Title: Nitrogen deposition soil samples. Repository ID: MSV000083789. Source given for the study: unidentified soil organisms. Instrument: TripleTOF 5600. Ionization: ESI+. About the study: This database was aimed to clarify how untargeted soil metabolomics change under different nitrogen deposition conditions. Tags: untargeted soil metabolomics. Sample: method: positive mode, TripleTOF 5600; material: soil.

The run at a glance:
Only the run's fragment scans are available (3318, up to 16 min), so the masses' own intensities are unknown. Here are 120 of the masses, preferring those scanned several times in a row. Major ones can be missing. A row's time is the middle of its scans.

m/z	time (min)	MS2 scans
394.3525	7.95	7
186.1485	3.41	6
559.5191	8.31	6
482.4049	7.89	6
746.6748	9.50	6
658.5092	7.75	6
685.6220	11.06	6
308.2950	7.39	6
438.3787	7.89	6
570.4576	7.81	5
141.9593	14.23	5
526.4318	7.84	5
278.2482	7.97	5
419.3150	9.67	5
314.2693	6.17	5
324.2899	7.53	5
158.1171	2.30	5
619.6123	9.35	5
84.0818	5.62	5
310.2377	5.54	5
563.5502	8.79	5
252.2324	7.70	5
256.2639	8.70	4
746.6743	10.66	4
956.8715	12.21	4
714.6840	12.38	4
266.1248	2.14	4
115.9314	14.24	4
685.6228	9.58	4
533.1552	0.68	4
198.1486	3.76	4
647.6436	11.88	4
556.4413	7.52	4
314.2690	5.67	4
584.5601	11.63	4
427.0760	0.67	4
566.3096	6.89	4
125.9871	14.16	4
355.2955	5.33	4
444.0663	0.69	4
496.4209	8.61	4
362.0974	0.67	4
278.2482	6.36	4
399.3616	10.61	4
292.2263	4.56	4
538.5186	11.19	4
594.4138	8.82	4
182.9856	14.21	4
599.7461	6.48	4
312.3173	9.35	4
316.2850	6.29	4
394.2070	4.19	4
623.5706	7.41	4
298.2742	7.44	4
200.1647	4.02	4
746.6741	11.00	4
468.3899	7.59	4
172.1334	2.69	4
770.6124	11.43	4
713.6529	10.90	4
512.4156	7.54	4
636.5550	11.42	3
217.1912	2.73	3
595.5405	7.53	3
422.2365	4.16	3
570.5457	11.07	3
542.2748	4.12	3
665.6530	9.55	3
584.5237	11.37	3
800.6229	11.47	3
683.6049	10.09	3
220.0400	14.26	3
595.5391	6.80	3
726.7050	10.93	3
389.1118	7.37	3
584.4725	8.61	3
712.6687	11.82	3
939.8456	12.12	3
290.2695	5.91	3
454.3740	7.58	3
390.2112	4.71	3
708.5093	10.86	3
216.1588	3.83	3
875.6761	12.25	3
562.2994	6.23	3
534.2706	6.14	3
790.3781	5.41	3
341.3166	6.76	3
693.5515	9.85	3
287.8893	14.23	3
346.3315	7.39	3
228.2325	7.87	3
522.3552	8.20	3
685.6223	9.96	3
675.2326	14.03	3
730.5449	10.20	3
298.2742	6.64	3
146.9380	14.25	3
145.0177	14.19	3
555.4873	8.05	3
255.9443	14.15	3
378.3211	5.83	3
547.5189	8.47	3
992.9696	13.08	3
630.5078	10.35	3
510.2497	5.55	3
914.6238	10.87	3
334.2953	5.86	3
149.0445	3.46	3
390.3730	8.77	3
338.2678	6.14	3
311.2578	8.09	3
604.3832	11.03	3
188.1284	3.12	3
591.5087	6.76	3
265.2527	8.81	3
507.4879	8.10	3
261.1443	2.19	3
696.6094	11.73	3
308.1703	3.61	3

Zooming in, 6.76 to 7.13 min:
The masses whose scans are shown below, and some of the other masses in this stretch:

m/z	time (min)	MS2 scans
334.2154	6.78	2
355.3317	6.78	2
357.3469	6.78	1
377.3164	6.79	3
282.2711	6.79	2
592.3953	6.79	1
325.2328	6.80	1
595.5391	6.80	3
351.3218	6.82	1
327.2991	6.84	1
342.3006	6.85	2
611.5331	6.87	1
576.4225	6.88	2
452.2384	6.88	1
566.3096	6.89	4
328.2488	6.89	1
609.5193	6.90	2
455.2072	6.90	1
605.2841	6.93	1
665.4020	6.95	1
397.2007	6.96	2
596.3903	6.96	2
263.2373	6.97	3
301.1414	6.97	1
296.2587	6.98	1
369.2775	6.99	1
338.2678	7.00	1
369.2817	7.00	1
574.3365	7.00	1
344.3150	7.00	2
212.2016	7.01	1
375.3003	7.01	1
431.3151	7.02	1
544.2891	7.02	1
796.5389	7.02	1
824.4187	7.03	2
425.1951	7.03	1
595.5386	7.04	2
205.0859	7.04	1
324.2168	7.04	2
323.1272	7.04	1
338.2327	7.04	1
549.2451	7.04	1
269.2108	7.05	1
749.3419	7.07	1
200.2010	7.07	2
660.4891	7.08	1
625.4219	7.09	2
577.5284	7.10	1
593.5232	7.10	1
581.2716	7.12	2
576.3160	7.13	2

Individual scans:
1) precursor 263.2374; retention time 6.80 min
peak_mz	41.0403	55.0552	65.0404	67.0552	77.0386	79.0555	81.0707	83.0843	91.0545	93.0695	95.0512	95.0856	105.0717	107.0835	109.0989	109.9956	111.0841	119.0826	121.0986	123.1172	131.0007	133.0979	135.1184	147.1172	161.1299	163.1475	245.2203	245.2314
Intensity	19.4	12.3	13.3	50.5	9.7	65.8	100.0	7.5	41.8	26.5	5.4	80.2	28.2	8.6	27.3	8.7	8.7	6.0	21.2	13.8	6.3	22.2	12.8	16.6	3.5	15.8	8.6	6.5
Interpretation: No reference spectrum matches. Tentative formulas, best first: C18H31O+ 0.72. Assuming C18H31O+: assigned product ions: 163.1475 C12H19+, 147.1172 C11H15+, 135.1184 C10H15+, 123.1172 C9H15+, 95.0856 C7H11+, 93.0695 C7H9+, 91.0545 C7H7+, 83.0843 C6H11+, 81.0707 C6H9+, 79.0555 C6H7+, 77.0386 C6H5+, 67.0552 C5H7+, 55.0552 C4H7+.

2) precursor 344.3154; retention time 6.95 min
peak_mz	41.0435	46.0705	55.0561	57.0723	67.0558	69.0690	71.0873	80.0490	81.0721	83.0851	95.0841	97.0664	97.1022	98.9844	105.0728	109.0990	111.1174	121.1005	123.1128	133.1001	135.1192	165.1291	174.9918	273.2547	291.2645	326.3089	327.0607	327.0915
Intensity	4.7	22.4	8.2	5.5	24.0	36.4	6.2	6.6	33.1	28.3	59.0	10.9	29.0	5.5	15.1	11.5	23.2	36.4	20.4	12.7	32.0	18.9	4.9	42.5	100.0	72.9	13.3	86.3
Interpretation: Ion formula C20H42NO3+; adduct and structure open. Some main peaks are unassigned, so the spectrum may be mixed.

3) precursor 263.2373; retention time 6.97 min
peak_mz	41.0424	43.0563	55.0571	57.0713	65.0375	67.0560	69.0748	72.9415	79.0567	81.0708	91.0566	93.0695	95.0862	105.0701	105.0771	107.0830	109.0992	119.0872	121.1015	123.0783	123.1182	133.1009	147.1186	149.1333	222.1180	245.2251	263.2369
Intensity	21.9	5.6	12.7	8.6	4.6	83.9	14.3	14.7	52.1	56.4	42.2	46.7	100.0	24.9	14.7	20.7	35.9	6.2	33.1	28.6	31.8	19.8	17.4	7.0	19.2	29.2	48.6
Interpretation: Ion formula C18H31O+; adduct and structure open. A better scan would help confirm this.

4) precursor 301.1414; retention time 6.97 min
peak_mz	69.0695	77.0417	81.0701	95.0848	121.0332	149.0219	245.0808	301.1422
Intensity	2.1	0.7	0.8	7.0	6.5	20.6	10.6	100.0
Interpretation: [M+Na]+ of C16H22O4; a weak lead is Dibutyl phthalate, CCCCOC(=O)c1ccccc1C(=O)OCCCC or something close to it. Class: Benzene and substituted derivatives.
Fragment ions: 301.1422 C16H22NaO4+ (precursor); 245.0808 C12H14NaO4+; 149.0219 C6H6NaO3+; 69.0695 C5H9+

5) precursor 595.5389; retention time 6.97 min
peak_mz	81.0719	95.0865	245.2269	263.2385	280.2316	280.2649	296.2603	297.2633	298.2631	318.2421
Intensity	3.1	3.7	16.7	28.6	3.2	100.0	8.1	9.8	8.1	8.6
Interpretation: Best ion formula, uncertain: C36H71N2O4+.
Fragment ions: 318.2421 C20H32NO2+; 296.2603 C18H34NO2+; 280.2649 C18H34NO+; 263.2385 C18H31O+; 245.2269 C18H29+

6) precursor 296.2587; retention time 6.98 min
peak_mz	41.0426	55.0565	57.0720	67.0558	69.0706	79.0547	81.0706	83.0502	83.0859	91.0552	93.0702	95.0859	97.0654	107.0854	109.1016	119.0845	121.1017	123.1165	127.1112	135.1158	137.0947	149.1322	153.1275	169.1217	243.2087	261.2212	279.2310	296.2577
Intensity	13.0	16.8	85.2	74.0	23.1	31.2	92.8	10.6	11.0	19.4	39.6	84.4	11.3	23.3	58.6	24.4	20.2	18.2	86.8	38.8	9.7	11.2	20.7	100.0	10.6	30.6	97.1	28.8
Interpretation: Ion formula C18H34NO2+; adduct and structure open.
Fragment ions: 296.2577 C18H34NO2+ (precursor); 279.2310 C18H31O2+; 261.2212 C18H29O+; 169.1217 C10H17O2+; 153.1275 C10H17O+; 149.1322 C11H17+; 137.0947 C9H13O+; 135.1158 C10H15+; 127.1112 C8H15O+; 123.1165 C9H15+; 121.1017 C9H13+; 119.0845 C9H11+; 109.1016 C8H13+; 107.0854 C8H11+; 97.0654 C6H9O+; 95.0859 C7H11+; 93.0702 C7H9+; 91.0552 C7H7+; 83.0859 C6H11+; 83.0502 C5H7O+; 81.0706 C6H9+; 79.0547 C6H7+; 69.0706 C5H9+; 67.0558 C5H7+

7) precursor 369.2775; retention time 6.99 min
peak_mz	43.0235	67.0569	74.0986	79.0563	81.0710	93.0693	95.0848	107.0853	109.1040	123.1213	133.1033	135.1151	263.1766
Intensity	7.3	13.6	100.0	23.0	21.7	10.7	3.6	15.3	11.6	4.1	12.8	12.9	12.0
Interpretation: Best ion formula, uncertain: C25H37O2+. A better scan would help confirm this. Some main peaks are unassigned, so the spectrum may be mixed.

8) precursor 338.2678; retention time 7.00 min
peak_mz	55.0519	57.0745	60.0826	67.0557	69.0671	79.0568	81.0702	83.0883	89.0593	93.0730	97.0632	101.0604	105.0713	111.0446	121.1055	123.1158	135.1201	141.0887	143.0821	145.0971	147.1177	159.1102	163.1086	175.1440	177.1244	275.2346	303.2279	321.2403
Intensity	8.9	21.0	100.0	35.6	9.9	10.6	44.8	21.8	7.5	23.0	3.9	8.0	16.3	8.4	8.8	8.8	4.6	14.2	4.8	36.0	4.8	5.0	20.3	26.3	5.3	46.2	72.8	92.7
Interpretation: Ion formula C20H36NO3+; adduct and structure open.

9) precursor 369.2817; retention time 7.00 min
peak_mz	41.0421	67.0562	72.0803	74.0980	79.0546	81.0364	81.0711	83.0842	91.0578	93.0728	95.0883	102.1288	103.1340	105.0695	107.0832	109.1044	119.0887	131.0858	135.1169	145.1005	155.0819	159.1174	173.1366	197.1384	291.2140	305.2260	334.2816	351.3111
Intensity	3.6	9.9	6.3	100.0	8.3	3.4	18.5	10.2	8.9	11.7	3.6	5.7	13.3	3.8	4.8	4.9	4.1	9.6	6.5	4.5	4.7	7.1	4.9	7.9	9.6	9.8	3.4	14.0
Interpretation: Best ion formula, uncertain: C25H37O2+. A better scan would help confirm this. Some main peaks are unassigned, so the spectrum may be mixed.

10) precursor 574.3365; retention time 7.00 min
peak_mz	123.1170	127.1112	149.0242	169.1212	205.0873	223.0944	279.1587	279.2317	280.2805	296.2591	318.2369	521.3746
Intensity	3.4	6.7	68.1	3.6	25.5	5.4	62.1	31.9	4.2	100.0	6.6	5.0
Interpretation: Comes out with scan 4, and together they fit one molecule, C16H22O4, as [M+Na]+ there and [2M+NH4]+ here. [2M+NH4]+ of C16H22O4; a weak lead is Dibutyl phthalate, CCCCOC(=O)c1ccccc1C(=O)OCCCC or something close to it. Class: Benzene and substituted derivatives. This ion alone may not settle the call.
Fragment ions: 296.2591 C18H34NO2+; 279.2317 C18H31O2+; 279.1587 C16H23O4+; 205.0873 C12H13O3+; 149.0242 C8H5O3+; 127.1112 C8H15O+

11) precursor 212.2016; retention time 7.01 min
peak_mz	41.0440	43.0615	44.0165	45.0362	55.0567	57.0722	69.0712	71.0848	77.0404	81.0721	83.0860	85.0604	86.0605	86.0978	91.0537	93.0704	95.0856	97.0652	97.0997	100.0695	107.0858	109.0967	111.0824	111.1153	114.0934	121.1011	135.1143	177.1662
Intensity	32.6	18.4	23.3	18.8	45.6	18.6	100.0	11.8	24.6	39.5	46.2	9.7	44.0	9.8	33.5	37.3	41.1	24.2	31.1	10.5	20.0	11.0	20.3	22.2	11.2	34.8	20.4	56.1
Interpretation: Ion formula C13H26NO+; adduct and structure open. A better scan would help confirm this.

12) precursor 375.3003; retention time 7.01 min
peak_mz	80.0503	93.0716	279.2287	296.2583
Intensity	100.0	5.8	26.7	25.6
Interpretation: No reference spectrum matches. Tentative formulas, best first: C23H39N2O2+ 0.47. Fragments with one fitting formula: 93.0716 C7H9+, 80.0503 C5H6N+.

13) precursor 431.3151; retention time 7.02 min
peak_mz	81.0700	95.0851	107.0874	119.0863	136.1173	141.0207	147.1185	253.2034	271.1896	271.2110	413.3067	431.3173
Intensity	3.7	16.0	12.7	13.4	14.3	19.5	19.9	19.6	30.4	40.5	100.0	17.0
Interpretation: Best ion formula, uncertain: C27H43O4+.
Fragment ions: 431.3173 C27H43O4+ (precursor); 413.3067 C27H41O3+; 271.1896 C15H27O4+; 147.1185 C11H15+; 119.0863 C9H11+; 95.0851 C7H11+

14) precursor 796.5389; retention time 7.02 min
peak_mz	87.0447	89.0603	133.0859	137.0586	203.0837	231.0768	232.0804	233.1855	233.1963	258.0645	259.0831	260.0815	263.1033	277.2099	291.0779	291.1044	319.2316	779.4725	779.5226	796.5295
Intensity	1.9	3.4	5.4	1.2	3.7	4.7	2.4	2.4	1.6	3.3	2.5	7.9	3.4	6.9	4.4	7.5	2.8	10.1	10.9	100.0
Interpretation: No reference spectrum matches. Formula: undetermined. Fragments with one fitting formula: 89.0603 C4H9O2+, 87.0447 C4H7O2+. Commonly read as 89.0603 (polyethylene glycol unit), though other structures fit.

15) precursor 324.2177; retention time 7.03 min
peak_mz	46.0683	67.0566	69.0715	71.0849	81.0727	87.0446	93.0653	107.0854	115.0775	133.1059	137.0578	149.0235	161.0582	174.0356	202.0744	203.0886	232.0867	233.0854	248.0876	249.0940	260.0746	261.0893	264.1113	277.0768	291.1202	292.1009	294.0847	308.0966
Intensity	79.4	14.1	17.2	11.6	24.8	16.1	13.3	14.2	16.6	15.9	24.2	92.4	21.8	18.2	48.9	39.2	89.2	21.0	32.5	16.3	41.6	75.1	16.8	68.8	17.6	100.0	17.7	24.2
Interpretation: Best ion formula, uncertain: C18H30NO4+. Some main peaks are unassigned, so the spectrum may be mixed.

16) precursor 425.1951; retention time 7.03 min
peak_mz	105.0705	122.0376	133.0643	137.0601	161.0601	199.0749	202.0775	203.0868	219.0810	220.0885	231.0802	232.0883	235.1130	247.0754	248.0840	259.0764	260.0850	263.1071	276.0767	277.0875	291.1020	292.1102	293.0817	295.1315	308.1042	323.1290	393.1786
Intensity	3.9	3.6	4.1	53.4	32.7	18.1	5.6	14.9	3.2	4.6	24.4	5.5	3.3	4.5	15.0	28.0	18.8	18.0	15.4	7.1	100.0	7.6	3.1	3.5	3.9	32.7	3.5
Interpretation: Ion C25H29O6+, likely [M+H]+ of C25H28O6; structure open. Class: 2-arylbenzofuran flavonoids.
Fragment ions: 323.1290 C20H19O4+; 291.1020 C19H15O3+; 277.0875 C18H13O3+; 263.1071 C18H15O2+; 247.0754 C17H11O2+; 231.0802 C17H11O+; 203.0868 C16H11+; 199.0749 C13H11O2+; 161.0601 C10H9O2+; 137.0601 C8H9O2+; 133.0643 C9H9O+
Candidates for C25H30O7 [M+H-H2O]+, with the chance of each: 11% COc1cc(C2Oc3c(OC)cc(C=CCO)cc3C2COC(=O)CC(C)C)ccc1O (in silico); 89% other

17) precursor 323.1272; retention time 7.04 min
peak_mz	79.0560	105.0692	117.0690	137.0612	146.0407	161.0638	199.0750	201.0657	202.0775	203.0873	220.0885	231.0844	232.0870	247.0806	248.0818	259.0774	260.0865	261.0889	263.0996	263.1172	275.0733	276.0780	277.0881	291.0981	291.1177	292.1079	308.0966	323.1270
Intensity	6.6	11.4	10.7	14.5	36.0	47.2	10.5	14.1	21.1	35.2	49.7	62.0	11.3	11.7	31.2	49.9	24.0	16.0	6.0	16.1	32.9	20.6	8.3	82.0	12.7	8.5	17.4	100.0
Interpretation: Best ion formula, uncertain: C20H19O4+. Possibly formed in the source.

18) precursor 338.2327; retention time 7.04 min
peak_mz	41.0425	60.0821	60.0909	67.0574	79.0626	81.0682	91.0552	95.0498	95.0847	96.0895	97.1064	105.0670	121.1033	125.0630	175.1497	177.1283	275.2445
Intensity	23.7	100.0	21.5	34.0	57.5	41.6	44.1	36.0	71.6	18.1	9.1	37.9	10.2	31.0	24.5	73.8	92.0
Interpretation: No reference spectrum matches. Formula: undetermined. Fragments with one fitting formula: 91.0552 C7H7+, 60.0821 C3H10N+. Commonly read as 91.0552 (benzyl or tropylium), though other structures fit.

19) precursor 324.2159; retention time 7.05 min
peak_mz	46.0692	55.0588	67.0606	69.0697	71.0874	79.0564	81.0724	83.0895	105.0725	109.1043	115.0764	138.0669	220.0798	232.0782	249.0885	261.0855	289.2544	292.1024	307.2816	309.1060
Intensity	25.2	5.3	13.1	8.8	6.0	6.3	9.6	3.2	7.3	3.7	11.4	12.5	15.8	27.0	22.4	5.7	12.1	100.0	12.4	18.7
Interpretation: Best ion formula, uncertain: C18H30NO4+. A better scan would help confirm this. Some main peaks are unassigned, so the spectrum may be mixed.

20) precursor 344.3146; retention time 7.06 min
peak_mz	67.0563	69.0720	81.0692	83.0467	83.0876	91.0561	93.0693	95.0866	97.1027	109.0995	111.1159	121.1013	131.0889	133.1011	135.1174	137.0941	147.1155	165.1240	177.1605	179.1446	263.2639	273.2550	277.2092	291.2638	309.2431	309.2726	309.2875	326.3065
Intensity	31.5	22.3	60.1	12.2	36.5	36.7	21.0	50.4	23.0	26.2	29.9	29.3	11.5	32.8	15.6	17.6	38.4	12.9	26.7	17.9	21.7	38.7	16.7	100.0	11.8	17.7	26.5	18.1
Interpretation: Best ion formula, uncertain: C20H42NO3+. A better scan would help confirm this.

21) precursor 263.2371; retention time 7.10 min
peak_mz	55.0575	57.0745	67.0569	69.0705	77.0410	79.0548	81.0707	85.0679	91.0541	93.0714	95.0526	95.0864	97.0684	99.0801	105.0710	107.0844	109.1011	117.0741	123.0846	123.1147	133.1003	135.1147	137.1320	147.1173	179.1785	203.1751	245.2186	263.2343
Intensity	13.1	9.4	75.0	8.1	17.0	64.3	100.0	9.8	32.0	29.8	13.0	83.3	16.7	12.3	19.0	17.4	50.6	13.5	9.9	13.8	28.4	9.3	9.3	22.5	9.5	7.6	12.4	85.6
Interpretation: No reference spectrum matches. Formula: undetermined. Fragments with one fitting formula: 147.1173 C11H15+, 105.0710 C8H9+, 95.0864 C7H11+, 93.0714 C7H9+, 81.0707 C6H9+, 79.0548 C6H7+, 69.0705 C5H9+.

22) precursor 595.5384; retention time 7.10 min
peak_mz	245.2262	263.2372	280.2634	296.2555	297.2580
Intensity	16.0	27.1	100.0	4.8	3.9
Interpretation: Best ion formula, uncertain: C36H71N2O4+.
Fragment ions: 280.2634 C18H34NO+; 263.2372 C18H31O+; 245.2262 C18H29+

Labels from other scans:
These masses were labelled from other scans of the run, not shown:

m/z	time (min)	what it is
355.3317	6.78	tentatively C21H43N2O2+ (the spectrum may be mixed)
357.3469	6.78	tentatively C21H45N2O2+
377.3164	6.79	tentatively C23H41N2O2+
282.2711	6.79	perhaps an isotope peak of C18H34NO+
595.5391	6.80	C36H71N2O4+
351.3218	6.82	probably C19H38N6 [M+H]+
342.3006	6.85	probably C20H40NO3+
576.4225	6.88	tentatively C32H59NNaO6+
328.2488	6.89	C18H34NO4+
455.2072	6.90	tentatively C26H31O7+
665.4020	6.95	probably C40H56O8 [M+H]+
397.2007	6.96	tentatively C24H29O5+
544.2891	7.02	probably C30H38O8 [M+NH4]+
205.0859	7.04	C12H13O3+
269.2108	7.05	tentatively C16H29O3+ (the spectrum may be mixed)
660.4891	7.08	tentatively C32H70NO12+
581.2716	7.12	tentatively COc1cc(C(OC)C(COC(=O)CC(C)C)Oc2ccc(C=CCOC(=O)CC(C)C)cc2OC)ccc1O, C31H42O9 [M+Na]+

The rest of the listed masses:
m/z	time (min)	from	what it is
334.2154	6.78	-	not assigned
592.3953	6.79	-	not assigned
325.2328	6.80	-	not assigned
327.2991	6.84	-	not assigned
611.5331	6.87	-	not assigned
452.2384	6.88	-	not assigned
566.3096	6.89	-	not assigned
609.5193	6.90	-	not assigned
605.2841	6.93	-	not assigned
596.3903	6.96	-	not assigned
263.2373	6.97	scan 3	probably C18H31O+
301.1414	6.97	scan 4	tentatively Dibutyl phthalate or an isomer, C16H22O4 [M+Na]+, usually a lab contaminant
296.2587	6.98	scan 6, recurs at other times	C18H34NO2+ (perhaps background, or a peak's tail)
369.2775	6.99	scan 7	tentatively C25H37O2+ (the spectrum may be mixed)
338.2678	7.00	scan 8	probably C20H36NO3+
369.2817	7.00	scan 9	tentatively C25H37O2+ (the spectrum may be mixed)
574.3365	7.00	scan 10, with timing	probably [2M+NH4]+ of the molecule that gives 301.1414 (tentatively Dibutyl phthalate or an isomer), usually a lab contaminant
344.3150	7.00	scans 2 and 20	probably C20H42NO3+ (the spectrum may be mixed)
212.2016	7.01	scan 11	probably C13H26NO+
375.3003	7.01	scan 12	not assigned
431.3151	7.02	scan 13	tentatively C27H43O4+
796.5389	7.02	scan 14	not assigned
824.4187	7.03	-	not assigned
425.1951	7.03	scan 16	probably C25H28O6 [M+H]+
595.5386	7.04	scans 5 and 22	tentatively C36H71N2O4+
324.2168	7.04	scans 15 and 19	tentatively C18H30NO4+ (the spectrum may be mixed)
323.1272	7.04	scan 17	tentatively C20H19O4+
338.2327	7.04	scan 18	not assigned
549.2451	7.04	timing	probably [M+Na]+ of the molecule that gives 544.2891 (C30H38O8)
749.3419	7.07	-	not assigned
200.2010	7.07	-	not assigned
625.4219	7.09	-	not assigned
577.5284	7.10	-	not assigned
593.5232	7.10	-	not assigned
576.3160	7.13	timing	probably [M+NH4]+ of the molecule that gives 581.2716 (C31H42O9)

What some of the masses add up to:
- At 6.97 min, 2 masses probably come from one molecule, tentatively Dibutyl phthalate or an isomer (C16H22O4), usually a lab contaminant: 301.1414 [M+Na]+ and 574.3365 [2M+NH4]+.
- At 7.02 min, 2 masses probably come from one molecule, C30H38O8: 544.2891 [M+NH4]+ and 549.2451 [M+Na]+.
- At 7.12 min, 2 masses probably come from one molecule, tentatively COc1cc(C(OC)C(COC(=O)CC(C)C)Oc2ccc(C=CCOC(=O)CC(C)C)cc2OC)ccc1O (C31H42O9): 581.2716 [M+Na]+ and 576.3160 [M+NH4]+.